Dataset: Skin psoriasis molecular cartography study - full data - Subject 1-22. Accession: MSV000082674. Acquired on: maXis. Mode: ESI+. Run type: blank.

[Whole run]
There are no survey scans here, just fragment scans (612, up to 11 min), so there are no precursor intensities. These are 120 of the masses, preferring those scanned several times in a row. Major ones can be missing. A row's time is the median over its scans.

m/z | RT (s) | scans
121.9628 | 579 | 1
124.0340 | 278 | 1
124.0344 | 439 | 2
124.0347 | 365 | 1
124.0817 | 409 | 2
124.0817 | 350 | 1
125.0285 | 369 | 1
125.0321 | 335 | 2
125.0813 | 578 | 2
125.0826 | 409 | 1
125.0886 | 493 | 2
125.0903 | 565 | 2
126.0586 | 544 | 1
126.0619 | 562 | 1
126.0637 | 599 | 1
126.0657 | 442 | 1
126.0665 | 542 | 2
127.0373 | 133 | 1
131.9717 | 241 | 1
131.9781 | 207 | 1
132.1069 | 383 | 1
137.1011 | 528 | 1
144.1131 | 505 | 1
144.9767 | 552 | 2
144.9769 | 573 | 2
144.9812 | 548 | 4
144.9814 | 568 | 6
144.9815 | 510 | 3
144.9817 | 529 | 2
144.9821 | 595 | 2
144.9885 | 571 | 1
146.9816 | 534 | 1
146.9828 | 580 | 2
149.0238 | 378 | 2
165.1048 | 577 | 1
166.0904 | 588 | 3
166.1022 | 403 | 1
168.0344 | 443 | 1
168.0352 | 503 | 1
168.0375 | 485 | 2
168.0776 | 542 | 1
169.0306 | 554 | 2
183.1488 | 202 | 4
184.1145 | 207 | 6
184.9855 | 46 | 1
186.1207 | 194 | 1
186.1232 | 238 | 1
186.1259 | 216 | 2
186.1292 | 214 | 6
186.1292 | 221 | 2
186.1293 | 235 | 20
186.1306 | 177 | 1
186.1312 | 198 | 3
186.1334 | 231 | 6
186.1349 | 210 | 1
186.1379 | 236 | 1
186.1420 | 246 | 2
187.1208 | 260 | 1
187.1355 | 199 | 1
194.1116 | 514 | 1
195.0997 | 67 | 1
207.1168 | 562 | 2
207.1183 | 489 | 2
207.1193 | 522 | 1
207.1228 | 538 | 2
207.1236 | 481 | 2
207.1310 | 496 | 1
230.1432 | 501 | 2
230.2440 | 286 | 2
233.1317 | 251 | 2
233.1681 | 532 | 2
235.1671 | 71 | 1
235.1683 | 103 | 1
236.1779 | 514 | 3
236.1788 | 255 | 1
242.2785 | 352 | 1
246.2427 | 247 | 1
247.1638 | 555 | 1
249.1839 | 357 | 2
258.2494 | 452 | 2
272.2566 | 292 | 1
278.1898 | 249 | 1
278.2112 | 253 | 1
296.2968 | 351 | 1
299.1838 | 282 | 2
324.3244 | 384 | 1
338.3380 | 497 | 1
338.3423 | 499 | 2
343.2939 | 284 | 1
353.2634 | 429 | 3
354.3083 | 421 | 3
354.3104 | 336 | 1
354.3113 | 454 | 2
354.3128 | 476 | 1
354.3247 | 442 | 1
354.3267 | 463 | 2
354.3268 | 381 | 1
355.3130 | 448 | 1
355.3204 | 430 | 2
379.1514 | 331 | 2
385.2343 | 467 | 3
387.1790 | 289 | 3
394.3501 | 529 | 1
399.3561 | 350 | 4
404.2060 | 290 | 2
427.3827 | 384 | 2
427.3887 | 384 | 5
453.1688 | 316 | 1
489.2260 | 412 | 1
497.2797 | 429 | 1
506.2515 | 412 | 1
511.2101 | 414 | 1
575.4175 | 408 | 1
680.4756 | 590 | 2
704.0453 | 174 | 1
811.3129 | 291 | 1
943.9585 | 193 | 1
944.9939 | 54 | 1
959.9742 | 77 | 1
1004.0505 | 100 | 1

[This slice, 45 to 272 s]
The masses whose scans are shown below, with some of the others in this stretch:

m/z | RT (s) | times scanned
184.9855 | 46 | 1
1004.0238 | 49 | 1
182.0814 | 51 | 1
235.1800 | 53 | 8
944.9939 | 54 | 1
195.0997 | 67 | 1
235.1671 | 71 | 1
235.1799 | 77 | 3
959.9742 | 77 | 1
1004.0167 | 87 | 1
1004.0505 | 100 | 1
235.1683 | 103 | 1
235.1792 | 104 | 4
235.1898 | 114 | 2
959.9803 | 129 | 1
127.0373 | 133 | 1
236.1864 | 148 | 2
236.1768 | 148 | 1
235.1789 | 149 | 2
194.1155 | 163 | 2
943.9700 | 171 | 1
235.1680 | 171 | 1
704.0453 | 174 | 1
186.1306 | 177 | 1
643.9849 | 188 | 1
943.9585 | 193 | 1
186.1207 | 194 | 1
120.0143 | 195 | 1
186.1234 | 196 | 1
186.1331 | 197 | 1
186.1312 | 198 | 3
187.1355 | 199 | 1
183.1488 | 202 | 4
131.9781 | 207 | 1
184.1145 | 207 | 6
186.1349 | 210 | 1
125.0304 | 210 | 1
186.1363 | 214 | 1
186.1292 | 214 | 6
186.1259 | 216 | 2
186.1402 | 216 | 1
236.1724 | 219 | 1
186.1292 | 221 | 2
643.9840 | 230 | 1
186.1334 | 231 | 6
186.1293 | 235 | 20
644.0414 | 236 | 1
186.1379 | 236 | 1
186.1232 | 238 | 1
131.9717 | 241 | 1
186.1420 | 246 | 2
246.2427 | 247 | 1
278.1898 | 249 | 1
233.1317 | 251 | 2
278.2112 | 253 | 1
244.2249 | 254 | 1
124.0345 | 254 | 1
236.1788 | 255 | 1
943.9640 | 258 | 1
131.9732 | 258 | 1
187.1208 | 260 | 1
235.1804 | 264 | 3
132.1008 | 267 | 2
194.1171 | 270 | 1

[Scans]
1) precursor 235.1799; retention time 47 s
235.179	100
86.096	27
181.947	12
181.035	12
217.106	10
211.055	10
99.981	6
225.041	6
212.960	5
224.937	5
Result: Likely formula C14H22N2O ([M+H]+, ion C14H23N2O+).

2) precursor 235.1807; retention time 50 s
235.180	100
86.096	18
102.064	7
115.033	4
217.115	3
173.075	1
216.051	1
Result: Likely formula C14H22N2O ([M+H]+, ion C14H23N2O+). Confidence 0.85.

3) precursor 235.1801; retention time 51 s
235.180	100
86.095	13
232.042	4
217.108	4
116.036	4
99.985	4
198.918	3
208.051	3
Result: Likely formula C14H22N2O ([M+H]+, ion C14H23N2O+).

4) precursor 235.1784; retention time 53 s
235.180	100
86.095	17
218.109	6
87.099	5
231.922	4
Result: Composition C14H23N2O+; not identified further. This scan alone may not settle the call.

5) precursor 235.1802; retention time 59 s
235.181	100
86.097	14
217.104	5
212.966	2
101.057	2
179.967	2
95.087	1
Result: Likely formula C14H22N2O ([M+H]+, ion C14H23N2O+). Confidence 0.75. Class: Benzene and substituted derivatives.

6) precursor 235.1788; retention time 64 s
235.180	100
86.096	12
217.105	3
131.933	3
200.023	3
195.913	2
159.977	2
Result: Best ion formula, uncertain: C14H23N2O+.

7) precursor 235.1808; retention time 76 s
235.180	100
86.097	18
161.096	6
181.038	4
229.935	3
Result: Likely formula C14H22N2O ([M+H]+, ion C14H23N2O+). Confidence 0.83. Class: Benzene and substituted derivatives.

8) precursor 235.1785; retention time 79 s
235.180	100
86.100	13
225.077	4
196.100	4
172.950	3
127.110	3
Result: Composition C14H23N2O+; not identified further. This scan alone may not settle the call.

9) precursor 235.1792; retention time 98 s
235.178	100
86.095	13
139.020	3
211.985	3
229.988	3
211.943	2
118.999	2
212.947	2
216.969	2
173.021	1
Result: Best ion formula, uncertain: C14H23N2O+.

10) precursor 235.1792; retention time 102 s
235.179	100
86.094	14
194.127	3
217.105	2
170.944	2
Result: Likely formula C14H22N2O ([M+H]+, ion C14H23N2O+).

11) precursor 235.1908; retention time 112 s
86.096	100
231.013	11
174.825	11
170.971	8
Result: Best ion formula, uncertain: C13H23N4+. Confidence 0.61.

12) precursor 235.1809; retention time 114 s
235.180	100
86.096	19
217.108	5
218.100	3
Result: Likely formula C14H22N2O ([M+H]+, ion C14H23N2O+). Confidence 0.85.

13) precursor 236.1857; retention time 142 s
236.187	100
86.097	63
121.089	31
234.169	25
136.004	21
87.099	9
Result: Best ion formula, uncertain: C14H23N2O+. What was isolated is the M+1 isotope of that ion. Confidence 0.68.

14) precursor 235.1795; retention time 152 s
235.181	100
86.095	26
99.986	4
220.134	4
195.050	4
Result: Composition C14H23N2O+; not identified further. This scan alone may not settle the call.

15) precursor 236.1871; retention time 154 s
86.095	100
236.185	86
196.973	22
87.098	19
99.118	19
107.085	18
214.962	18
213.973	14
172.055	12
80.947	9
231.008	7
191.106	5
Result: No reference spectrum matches. No formula scored well. Fragments with one fitting formula: 86.095 C5H12N+. Often a marker: 86.095 (leucine or isoleucine immonium); isomers are possible.

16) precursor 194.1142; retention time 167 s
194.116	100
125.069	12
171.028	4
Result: Best ion formula, uncertain: C9H17NNaO2+. This ion alone may not settle the call.

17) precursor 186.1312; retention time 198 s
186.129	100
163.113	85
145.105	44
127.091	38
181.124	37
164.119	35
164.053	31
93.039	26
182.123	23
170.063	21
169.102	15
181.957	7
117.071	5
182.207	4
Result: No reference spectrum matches. No formula scored well.

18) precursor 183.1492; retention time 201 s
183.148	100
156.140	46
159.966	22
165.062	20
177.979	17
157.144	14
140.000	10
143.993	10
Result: Composition C10H19N2O+; not identified further. This scan alone may not settle the call.

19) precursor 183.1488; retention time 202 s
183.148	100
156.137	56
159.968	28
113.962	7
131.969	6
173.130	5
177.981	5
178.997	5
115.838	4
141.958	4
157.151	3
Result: Likely formula C10H18N2O ([M+H]+, ion C10H19N2O+). This scan alone may not settle the call. Confidence 0.86.

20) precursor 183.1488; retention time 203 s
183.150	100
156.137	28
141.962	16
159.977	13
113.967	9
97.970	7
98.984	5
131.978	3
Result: Likely formula C10H18N2O ([M+H]+, ion C10H19N2O+).

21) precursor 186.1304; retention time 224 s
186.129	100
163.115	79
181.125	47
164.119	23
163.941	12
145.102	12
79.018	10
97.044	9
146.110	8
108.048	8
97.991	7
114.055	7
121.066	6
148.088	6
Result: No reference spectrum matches. No formula scored well. Fragments with one fitting formula: 145.102 C11H13+.

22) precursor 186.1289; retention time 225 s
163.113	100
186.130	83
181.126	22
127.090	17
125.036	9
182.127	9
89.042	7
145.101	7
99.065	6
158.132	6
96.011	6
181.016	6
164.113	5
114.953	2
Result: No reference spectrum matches. No formula scored well. Fragments with one fitting formula: 145.101 C11H13+.

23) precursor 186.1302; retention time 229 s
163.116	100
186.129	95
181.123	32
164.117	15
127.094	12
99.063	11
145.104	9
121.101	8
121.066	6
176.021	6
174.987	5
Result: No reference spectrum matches. No formula scored well.

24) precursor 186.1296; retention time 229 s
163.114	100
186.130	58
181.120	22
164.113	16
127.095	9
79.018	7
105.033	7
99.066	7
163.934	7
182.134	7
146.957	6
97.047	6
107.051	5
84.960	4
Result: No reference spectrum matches. No formula scored well.

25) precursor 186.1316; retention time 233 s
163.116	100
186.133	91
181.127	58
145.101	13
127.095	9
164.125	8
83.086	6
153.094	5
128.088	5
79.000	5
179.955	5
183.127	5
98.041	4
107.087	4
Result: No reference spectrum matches. No formula scored well. Fragments with one fitting formula: 83.086 C6H11+.

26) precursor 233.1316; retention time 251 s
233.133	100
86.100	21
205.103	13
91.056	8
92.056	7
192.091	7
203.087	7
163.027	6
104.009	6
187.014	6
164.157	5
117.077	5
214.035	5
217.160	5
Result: Composition C18H17+; not identified further. This scan alone may not settle the call.

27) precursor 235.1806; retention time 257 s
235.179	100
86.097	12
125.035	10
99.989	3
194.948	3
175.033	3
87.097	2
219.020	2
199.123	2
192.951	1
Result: Best ion formula, uncertain: C14H23N2O+. This scan alone may not settle the call.

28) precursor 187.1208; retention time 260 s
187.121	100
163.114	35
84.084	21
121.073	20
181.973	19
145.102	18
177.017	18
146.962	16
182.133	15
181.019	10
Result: Best ion formula, uncertain: C10H16N2Na+. This ion alone may not settle the call.

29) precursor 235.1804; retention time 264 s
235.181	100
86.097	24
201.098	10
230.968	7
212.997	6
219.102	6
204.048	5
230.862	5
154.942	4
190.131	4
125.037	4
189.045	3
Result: Likely formula C14H22N2O ([M+H]+, ion C14H23N2O+).

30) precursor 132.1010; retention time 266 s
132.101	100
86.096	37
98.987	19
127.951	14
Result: Likely formula C6H13NO2 ([M+H]+, ion C6H14NO2+). Confidence 0.84. Class: Carboxylic acids and derivatives.

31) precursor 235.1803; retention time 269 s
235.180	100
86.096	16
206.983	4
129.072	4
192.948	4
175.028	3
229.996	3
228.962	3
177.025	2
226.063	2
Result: Likely formula C14H22N2O ([M+H]+, ion C14H23N2O+).

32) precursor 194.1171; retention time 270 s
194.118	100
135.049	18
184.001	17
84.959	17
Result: Best ion formula, uncertain: C11H16NO2+.

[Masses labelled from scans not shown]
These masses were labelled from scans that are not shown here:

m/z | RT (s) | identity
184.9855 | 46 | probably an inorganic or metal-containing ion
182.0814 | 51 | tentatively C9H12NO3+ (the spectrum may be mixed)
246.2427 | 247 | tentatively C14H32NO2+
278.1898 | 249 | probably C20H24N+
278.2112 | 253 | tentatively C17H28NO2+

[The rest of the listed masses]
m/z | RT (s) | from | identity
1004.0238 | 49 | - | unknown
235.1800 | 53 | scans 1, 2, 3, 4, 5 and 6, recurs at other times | probably C14H22N2O [M+H]+ (perhaps background, or a peak's tail)
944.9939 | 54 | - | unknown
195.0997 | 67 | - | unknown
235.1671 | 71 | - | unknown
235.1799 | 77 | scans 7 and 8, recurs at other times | probably C14H22N2O [M+H]+ (perhaps background, or a peak's tail)
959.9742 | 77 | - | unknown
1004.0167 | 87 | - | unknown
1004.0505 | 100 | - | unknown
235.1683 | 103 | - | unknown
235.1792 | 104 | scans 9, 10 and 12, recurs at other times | probably C14H22N2O [M+H]+ (perhaps background, or a peak's tail)
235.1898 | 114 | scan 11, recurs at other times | tentatively C13H23N4+ (perhaps background, or a peak's tail)
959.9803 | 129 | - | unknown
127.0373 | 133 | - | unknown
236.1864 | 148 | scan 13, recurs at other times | perhaps an isotope peak of C14H23N2O+ (perhaps background, or a peak's tail)
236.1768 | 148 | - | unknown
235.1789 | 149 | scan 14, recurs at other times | probably C14H23N2O+ (perhaps background, or a peak's tail)
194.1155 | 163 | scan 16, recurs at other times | tentatively C9H17NNaO2+ (perhaps background, or a peak's tail)
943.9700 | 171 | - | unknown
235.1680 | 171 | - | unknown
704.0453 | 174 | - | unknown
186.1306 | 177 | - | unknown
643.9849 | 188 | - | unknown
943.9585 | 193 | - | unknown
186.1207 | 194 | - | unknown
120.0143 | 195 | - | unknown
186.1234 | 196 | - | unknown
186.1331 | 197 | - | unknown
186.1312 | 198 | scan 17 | unknown
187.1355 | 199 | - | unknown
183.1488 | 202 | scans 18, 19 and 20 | probably C10H18N2O [M+H]+
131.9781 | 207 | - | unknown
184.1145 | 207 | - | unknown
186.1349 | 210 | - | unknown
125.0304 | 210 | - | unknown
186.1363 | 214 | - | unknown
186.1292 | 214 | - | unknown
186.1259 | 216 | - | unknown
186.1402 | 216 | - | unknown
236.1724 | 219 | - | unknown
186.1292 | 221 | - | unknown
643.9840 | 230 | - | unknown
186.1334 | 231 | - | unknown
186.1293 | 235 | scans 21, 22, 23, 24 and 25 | unknown
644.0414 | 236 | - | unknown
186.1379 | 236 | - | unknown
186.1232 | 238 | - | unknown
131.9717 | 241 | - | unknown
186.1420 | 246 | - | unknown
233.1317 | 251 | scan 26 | probably C18H17+
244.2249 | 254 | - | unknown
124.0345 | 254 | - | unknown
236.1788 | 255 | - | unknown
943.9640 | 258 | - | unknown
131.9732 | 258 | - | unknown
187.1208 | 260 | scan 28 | tentatively C10H16N2Na+
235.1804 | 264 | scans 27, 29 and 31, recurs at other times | probably C14H22N2O [M+H]+ (perhaps background, or a peak's tail)
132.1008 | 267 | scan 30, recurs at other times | probably C6H13NO2 [M+H]+ (perhaps background, or a peak's tail)
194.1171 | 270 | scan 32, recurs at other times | tentatively C11H16NO2+ (perhaps background, or a peak's tail)